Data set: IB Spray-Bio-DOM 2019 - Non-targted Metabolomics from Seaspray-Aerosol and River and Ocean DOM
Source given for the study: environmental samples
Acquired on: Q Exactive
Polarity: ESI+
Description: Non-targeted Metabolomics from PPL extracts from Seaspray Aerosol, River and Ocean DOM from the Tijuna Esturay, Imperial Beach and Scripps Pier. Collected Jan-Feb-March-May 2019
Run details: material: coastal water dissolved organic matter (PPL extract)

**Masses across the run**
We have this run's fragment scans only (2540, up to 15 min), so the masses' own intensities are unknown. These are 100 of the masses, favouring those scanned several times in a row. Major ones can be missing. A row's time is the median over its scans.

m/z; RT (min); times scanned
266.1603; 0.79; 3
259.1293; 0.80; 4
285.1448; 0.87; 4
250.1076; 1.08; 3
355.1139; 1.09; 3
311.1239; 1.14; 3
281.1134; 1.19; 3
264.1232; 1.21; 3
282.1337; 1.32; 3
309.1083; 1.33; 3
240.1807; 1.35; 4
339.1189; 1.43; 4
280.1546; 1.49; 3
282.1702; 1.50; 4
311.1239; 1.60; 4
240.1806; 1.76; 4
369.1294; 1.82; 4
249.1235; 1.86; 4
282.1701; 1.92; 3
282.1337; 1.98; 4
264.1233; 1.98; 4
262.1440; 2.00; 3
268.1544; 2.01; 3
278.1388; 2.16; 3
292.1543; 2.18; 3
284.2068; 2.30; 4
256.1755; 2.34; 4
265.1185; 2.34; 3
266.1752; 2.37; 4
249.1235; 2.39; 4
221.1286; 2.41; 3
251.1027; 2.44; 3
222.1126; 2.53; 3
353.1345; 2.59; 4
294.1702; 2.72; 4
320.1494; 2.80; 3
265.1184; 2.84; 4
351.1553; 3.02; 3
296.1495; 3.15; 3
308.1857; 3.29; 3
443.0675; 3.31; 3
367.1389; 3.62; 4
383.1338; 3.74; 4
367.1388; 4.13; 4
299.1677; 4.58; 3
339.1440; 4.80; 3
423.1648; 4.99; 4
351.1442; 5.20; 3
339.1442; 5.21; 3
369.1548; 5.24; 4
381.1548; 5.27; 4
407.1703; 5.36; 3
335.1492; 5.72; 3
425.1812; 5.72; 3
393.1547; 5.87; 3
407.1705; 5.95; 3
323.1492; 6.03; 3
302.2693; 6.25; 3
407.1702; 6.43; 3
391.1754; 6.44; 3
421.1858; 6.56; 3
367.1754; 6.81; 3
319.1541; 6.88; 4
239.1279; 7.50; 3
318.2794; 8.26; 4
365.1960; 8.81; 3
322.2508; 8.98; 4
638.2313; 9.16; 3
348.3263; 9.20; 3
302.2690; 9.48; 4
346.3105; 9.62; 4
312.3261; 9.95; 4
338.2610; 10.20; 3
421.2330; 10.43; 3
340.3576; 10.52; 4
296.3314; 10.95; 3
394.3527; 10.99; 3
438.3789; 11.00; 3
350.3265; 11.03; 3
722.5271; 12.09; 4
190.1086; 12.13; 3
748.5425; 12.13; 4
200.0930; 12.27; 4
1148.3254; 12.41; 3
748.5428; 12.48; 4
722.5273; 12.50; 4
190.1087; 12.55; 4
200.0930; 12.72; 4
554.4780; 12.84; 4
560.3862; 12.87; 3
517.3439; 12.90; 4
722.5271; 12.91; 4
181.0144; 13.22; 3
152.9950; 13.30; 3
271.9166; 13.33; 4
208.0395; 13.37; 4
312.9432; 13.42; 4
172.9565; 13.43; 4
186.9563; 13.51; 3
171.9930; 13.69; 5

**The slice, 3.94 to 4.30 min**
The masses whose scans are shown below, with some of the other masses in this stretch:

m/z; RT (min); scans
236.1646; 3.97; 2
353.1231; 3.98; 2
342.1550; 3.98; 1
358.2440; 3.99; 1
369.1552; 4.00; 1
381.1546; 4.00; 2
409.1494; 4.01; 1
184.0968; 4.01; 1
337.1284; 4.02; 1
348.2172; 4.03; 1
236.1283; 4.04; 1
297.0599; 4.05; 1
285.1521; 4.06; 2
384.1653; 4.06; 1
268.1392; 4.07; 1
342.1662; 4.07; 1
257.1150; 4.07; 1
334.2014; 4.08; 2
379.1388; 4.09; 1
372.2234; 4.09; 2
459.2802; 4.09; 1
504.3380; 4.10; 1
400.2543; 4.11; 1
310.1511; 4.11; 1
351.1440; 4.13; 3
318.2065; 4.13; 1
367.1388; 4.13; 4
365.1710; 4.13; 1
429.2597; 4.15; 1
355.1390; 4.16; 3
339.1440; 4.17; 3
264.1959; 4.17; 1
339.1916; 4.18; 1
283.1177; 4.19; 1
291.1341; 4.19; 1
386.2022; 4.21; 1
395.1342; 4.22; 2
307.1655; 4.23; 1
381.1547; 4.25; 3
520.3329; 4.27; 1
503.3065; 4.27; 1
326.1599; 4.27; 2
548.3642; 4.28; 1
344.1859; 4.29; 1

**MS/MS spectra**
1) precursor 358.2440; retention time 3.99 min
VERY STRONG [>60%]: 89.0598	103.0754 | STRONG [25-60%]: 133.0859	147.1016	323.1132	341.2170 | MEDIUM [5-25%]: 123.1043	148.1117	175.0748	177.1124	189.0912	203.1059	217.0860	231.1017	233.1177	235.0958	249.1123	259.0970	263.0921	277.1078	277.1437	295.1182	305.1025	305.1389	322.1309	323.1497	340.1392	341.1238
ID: Tentatively COCCOCCOCCOCCOCCOCCOCCO or a related isomer (C15H32O8, [M+NH4]+). Class: Organooxygen compounds.
Chance of each structure for C15H32O8 [M+NH4]+: COCCOCCOCCOCCOCCOCCOCCO (0.40); other (0.60)
Peak assignments: 341.2170: C15H33O8+ (loss of NH3); 189.0912: C12H13O2+; 177.1124: C8H17O4+; 175.0748: C11H11O2+; 147.1016: C7H15O3+; 133.0859: C6H13O3+; 103.0754: C5H11O2+; 89.0598: C4H9O2+

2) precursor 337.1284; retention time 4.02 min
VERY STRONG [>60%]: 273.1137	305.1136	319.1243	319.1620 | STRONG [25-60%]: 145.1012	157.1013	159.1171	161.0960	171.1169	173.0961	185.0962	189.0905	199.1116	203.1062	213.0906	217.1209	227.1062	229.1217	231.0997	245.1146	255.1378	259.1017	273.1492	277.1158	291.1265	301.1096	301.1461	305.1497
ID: Composition C17H21O7+; not identified further. This scan alone may not settle the call.

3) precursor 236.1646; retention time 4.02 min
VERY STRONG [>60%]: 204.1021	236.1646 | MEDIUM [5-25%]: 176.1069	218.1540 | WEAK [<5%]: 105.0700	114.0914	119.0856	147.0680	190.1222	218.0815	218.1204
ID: Ion formula probably C14H22NO2+.

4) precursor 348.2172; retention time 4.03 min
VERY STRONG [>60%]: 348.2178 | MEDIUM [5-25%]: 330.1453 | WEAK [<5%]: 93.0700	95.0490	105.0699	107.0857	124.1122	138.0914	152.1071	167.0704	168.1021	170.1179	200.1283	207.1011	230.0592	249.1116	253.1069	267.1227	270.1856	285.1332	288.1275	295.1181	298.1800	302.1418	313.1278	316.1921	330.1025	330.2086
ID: Ion formula probably C20H30NO4+.

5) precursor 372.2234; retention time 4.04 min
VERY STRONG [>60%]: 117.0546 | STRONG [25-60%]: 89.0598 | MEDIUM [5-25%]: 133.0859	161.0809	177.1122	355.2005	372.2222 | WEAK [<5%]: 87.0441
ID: [M+NH4]+ of C15H30O9, probably COC(=O)COCCOCCOCCOCCOCCOCCO. Class: Carboxylic acids and derivatives.
Chance of each structure for C15H30O9 [M+NH4]+: COC(=O)COCCOCCOCCOCCOCCOCCO (0.73); O=C(O)CCOCCOCCOCCOCCOCCOCCO (0.05); other (0.22)
Peak assignments: 372.2222: precursor; 177.1122: C8H17O4+ (*CCOCCOCCOCCO); 161.0809: C7H13O4+; 133.0859: C6H13O3+ (*CCOCCOCCO); 117.0546: C5H9O3+; 89.0598: C4H9O2+ (*CCOCCO)

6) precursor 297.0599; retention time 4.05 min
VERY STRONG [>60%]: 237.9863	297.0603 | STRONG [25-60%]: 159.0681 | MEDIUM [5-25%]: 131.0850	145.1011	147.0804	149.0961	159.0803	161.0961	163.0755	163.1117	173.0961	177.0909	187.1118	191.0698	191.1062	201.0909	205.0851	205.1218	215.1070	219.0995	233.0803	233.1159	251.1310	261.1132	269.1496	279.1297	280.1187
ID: Precursor loses C3H9N to 237.9863.

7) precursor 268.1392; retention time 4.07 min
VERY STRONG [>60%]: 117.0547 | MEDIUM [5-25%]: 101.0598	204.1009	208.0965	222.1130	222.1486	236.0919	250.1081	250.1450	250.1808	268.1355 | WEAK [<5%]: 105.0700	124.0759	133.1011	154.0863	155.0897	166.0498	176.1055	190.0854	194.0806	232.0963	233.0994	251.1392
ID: Ion C10H22NO7+, likely [M+NH4]+ of C10H18O7; structure open.
Peak assignments: 154.0863: C8H12NO2+; 117.0547: C5H9O3+; 101.0598: C5H9O2+

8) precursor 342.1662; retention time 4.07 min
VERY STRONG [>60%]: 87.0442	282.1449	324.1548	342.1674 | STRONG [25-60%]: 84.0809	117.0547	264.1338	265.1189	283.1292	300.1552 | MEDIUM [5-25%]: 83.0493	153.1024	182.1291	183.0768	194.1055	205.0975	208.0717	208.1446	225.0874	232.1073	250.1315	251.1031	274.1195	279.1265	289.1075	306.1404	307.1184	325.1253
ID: Ion formula probably C15H24N3O6+.
Peak assignments: 342.1674: precursor; 324.1548: C15H22N3O5+ (loss of H2O); 300.1552: C13H22N3O5+ (loss of C2H2O); 283.1292: C13H19N2O5+ (loss of C2H5NO); 282.1449: C13H20N3O4+ (loss of C2H4O2); 274.1195: C14H16N3O3+; 265.1189: C13H17N2O4+ (loss of C2H7NO2); 264.1338: C13H18N3O3+ (loss of C2H6O3); 251.1031: C12H15N2O4+ (loss of C3H9NO2); 250.1315: C13H18N2O3+•; 232.1073: C12H14N3O2+; 225.0874: C10H13N2O4+; 208.1446: C11H18N3O+; 208.0717: C9H10N3O3+; 205.0975: C11H13N2O2+; 194.1055: C10H14N2O2+•; 183.0768: C8H11N2O3+; 182.1291: C9H16N3O+; 153.1024: C8H13N2O+; 117.0547: C5H9O3+; 87.0442: C4H7O2+; 84.0809: C5H10N+; 83.0493: C5H7O+

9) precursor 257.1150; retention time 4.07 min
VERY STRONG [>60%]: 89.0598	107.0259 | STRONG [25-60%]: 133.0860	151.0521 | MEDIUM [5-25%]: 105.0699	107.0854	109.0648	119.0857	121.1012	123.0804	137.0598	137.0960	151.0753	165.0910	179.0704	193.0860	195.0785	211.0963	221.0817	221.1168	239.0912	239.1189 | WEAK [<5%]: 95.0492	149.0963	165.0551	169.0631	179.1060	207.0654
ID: Tentatively 2-[2-[2-[2-(2-chloroethoxy)ethoxy]ethoxy]ethoxy]ethanol, OCCOCCOCCOCCOCCCl (C10H21ClO5, [M+H]+). Class: Organooxygen compounds.
Chance of each structure for C10H21ClO5 [M+H]+: 2-[2-[2-[2-(2-chloroethoxy)ethoxy]ethoxy]ethoxy]ethanol, OCCOCCOCCOCCOCCCl (0.53); other (0.47)
Peak assignments: 195.0785: C8H16ClO3+ (loss of C2H6O2); 169.0631: C6H14ClO3+ (loss of C4H8O2); 151.0521: C6H12ClO2+; 149.0963: C10H13O+; 137.0960: C9H13O+; 133.0860: C6H13O3+; 123.0804: C8H11O+; 121.1012: C9H13+; 119.0857: C9H11+; 109.0648: C7H9O+; 107.0854: C8H11+; 107.0259: C4H8ClO+; 105.0699: C8H9+; 95.0492: C6H7O+; 89.0598: C4H9O2+

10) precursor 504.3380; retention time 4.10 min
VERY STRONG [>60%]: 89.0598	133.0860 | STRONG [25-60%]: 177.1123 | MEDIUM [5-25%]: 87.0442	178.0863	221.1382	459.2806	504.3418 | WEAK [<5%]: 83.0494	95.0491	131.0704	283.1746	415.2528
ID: Tentatively CCOCCOCCOCCOCCOCCOCCOCCOCCOCCOCCO (C22H46O11, [M+NH4]+). Class: Organooxygen compounds.
Chance of each structure for C22H46O11 [M+NH4]+: CCOCCOCCOCCOCCOCCOCCOCCOCCOCCOCCO (0.63); OCCOCCOCCOCCOCCCCOCCOCCOCCOCCOCCO (0.03); other (0.34)
Peak assignments: 504.3418: precursor; 459.2806: C20H43O11+ (loss of C2H7N); 221.1382: C10H21O5+; 178.0863: C10H12NO2+; 177.1123: C8H17O4+; 133.0860: C6H13O3+; 89.0598: C4H9O2+; 87.0442: C4H7O2+

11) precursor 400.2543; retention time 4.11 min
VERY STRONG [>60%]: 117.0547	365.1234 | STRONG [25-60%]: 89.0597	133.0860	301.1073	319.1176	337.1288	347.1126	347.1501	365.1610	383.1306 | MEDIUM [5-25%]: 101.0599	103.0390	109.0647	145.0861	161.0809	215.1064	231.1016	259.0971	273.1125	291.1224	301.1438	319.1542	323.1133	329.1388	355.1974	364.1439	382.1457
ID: Composition C17H38NO9+; not identified further. This scan alone may not settle the call. Some main peaks are unassigned, so the spectrum may be mixed.

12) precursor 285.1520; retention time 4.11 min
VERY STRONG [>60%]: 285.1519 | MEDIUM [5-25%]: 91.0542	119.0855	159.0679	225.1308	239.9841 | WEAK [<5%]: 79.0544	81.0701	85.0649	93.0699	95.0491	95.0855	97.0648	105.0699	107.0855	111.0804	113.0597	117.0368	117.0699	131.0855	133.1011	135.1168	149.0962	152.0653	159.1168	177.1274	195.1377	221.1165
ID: Ion formula probably C15H25O3S+.
Peak assignments: 285.1519: precursor; 225.1308: C13H21OS+ (loss of C2H4O2); 221.1165: C13H17O3+; 195.1377: C12H19O2+ (loss of C3H6OS); 177.1274: C12H17O+; 159.1168: C12H15+; 152.0653: C9H12S+•; 149.0962: C10H13O+; 135.1168: C10H15+; 133.1011: C10H13+; 131.0855: C10H11+; 119.0855: C9H11+; 117.0699: C9H9+; 117.0368: C5H9OS+; 113.0597: C6H9O2+; 111.0804: C7H11O+; 107.0855: C8H11+; 105.0699: C8H9+; 97.0648: C6H9O+; 95.0855: C7H11+; 95.0491: C6H7O+; 93.0699: C7H9+; 91.0542: C7H7+; 85.0649: C5H9O+; 81.0701: C6H9+; 79.0544: C6H7+

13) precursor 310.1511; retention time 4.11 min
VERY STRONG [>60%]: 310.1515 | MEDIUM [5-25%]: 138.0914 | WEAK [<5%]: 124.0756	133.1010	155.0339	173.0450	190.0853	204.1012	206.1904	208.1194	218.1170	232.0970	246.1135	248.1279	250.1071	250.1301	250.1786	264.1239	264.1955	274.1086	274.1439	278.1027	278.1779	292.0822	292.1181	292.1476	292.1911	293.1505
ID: Precursor loses C2H4O2 to 250.1301. Fragments with one fitting formula: 138.0914 C8H12NO+, 124.0756 C7H10NO+.

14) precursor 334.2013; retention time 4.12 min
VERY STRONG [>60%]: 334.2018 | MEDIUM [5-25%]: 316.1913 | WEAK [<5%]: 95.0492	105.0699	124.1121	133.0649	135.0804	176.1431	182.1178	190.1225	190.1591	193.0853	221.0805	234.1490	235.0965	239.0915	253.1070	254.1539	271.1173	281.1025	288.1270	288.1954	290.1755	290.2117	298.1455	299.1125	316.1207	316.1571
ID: Ion C19H28NO4+, likely [M+H]+ of C19H27NO4; structure open.
Peak assignments: 334.2018: precursor; 316.1913: C19H26NO3+ (loss of H2O); 290.2117: C18H28NO2+ (loss of CO2); 290.1755: C17H24NO3+ (loss of C2H4O); 288.1954: C18H26NO2+ (loss of CH2O2); 254.1539: C17H20NO+; 235.0965: C13H15O4+ (loss of C6H13N); 234.1490: C14H20NO2+; 221.0805: C12H13O4+; 193.0853: C11H13O3+; 190.1591: C13H20N+; 190.1225: C12H16NO+; 182.1178: C10H16NO2+; 176.1431: C12H18N+; 135.0804: C9H11O+; 133.0649: C9H9O+; 124.1121: C8H14N+; 105.0699: C8H9+; 95.0492: C6H7O+

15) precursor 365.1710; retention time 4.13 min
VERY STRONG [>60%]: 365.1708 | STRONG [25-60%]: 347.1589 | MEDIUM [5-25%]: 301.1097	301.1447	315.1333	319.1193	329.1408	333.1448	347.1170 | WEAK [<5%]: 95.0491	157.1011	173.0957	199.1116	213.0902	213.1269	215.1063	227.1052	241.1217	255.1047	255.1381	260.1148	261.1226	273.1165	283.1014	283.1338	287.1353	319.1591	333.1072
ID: Ion formula probably C18H25N2O6+. This scan alone may not settle the call.

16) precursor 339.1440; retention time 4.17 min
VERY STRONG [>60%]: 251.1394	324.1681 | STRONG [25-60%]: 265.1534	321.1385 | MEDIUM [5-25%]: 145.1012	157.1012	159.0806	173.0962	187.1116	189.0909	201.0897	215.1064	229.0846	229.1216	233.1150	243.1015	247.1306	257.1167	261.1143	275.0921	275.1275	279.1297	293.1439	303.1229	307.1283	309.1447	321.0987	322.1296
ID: Ion C17H23O7+, likely [M+H]+ of C17H22O7; structure open.

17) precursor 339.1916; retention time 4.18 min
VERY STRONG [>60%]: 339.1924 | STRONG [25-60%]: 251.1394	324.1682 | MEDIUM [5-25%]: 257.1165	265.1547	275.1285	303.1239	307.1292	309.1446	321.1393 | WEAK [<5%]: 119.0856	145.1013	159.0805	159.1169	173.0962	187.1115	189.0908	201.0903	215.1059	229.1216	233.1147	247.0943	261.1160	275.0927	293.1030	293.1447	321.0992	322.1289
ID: Ion formula probably C17H27N2O5+. This scan alone may not settle the call.
Peak assignments: 339.1924: precursor; 324.1682: C16H24N2O5+•; 309.1446: C15H21N2O5+ (loss of C2H6); 275.1285: C16H19O4+; 265.1547: C14H21N2O3+ (loss of C3H6O2); 257.1165: C16H17O3+; 251.1394: C13H19N2O3+ (loss of C4H8O2); 229.1216: C15H17O2+; 215.1059: C14H15O2+; 189.0908: C12H13O2+; 187.1115: C13H15O+; 173.0962: C12H13O+; 159.1169: C12H15+; 159.0805: C11H11O+; 145.1013: C11H13+; 119.0856: C9H11+

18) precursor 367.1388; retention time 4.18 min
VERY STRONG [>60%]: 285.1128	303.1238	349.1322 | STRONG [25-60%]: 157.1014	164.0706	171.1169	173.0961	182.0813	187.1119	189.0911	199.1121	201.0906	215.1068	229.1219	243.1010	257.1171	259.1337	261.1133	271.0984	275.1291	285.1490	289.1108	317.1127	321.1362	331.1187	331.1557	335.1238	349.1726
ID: Ion C18H23O8+, likely [M+H]+ of C18H22O8; structure open.
Peak assignments: 331.1187: C18H19O6+ (loss of 2 H2O); 303.1238: C17H19O5+ (loss of CH2O2 + H2O); 285.1128: C17H17O4+; 261.1133: C15H17O4+; 259.1337: C16H19O3+; 257.1171: C16H17O3+; 243.1010: C15H15O3+; 229.1219: C15H17O2+; 215.1068: C14H15O2+; 201.0906: C13H13O2+; 199.1121: C14H15O+; 189.0911: C12H13O2+; 187.1119: C13H15O+; 173.0961: C12H13O+; 171.1169: C13H15+; 157.1014: C12H13+

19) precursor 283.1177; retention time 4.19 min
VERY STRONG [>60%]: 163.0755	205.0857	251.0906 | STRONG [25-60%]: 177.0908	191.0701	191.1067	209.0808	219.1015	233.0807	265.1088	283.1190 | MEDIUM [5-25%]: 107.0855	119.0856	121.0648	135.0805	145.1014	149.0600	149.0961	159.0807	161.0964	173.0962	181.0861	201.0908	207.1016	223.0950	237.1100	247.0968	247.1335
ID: Composition C14H19O6+; not identified further.
Peak assignments: 283.1190: precursor; 251.0906: C13H15O5+ (loss of CH4O); 247.0968: C14H15O4+ (loss of 2 H2O); 233.0807: C13H13O4+; 219.1015: C13H15O3+ (loss of CH2O2 + H2O); 209.0808: C11H13O4+ (loss of C3H6O2); 207.1016: C12H15O3+ (loss of C2H4O3); 205.0857: C12H13O3+ (loss of C2H6O3); 201.0908: C13H13O2+; 191.1067: C12H15O2+ (loss of C2H4O4); 191.0701: C11H11O3+ (loss of C3H8O3); 181.0861: C10H13O3+; 177.0908: C11H13O2+; 173.0962: C12H13O+; 163.0755: C10H11O2+; 161.0964: C11H13O+; 159.0807: C11H11O+; 149.0961: C10H13O+; 149.0600: C9H9O2+; 145.1014: C11H13+; 135.0805: C9H11O+; 121.0648: C8H9O+; 119.0856: C9H11+; 107.0855: C8H11+

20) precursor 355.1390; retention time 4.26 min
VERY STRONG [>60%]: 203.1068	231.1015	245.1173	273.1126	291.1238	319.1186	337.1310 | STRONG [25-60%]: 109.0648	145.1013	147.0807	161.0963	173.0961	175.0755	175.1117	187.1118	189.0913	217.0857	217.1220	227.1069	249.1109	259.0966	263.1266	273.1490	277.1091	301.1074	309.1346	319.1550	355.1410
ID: Ion C17H23O8+, likely [M+H]+ of C17H22O8; structure open.
Peak assignments: 355.1410: precursor; 319.1186: C17H19O6+ (loss of 2 H2O); 301.1074: C17H17O5+ (loss of 3 H2O); 291.1238: C16H19O5+ (loss of CH2O2 + H2O); 273.1126: C16H17O4+; 259.0966: C15H15O4+; 245.1173: C15H17O3+; 231.1015: C14H15O3+; 227.1069: C15H15O2+; 217.1220: C14H17O2+; 217.0857: C13H13O3+; 203.1068: C13H15O2+; 189.0913: C12H13O2+; 187.1118: C13H15O+; 175.1117: C12H15O+; 175.0755: C11H11O2+; 173.0961: C12H13O+; 161.0963: C11H13O+; 147.0807: C10H11O+; 145.1013: C11H13+; 109.0648: C7H9O+

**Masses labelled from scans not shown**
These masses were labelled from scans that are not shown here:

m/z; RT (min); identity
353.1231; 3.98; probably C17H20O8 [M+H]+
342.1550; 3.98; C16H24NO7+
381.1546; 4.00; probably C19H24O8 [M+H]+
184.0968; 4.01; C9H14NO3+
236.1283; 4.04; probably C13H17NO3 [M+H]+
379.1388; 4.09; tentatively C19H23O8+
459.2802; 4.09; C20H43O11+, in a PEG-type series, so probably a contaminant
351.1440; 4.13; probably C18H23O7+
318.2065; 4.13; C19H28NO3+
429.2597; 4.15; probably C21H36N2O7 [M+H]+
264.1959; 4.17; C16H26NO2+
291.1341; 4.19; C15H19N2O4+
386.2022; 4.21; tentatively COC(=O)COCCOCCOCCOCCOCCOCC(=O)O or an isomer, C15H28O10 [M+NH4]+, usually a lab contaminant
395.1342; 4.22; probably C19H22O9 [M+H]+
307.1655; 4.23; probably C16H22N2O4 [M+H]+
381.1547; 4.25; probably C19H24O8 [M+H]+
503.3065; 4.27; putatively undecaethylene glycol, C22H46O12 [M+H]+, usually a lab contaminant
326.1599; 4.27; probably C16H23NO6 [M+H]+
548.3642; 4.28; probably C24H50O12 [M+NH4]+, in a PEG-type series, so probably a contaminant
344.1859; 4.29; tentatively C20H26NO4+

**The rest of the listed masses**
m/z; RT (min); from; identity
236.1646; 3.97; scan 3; tentatively C14H22NO2+
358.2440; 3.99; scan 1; tentatively COCCOCCOCCOCCOCCOCCOCCO or an isomer, C15H32O8 [M+NH4]+, usually a lab contaminant
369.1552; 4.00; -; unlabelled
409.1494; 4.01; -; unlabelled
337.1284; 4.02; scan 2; probably C17H21O7+
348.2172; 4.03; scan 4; tentatively C20H30NO4+
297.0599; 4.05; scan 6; unlabelled
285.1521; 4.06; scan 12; tentatively C15H25O3S+
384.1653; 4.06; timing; probably [M+NH4]+ of the molecule that gives 367.1388 (C18H22O8)
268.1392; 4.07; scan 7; probably C10H18O7 [M+NH4]+
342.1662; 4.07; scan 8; tentatively C15H24N3O6+
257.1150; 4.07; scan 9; tentatively 2-[2-[2-[2-(2-chloroethoxy)ethoxy]ethoxy]ethoxy]ethanol, C10H21ClO5 [M+H]+, usually a lab contaminant
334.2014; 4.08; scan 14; probably C19H27NO4 [M+H]+
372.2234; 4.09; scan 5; likely COC(=O)COCCOCCOCCOCCOCCOCCO, C15H30O9 [M+NH4]+, usually a lab contaminant
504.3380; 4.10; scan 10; tentatively CCOCCOCCOCCOCCOCCOCCOCCOCCOCCOCCO, C22H46O11 [M+NH4]+, usually a lab contaminant
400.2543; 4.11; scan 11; probably C17H38NO9+ (the spectrum may be mixed)
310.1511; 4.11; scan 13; unlabelled
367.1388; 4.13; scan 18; probably C18H22O8 [M+H]+
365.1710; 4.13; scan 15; tentatively C18H25N2O6+
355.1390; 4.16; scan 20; probably C17H22O8 [M+H]+
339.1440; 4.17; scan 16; probably C17H22O7 [M+H]+
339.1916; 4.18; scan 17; tentatively C17H27N2O5+
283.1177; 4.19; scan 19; C14H19O6+
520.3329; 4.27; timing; probably [M+NH4]+ of the molecule that gives 503.3065 (putatively undecaethylene glycol), usually a lab contaminant

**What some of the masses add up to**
- At 4.13 min, 2 masses probably come from one molecule, C18H22O8: 367.1388 [M+H]+ and 384.1653 [M+NH4]+.
- At 4.27 min, 2 masses probably come from one molecule, putatively undecaethylene glycol (C22H46O12), usually a lab contaminant: 503.3065 [M+H]+ and 520.3329 [M+NH4]+.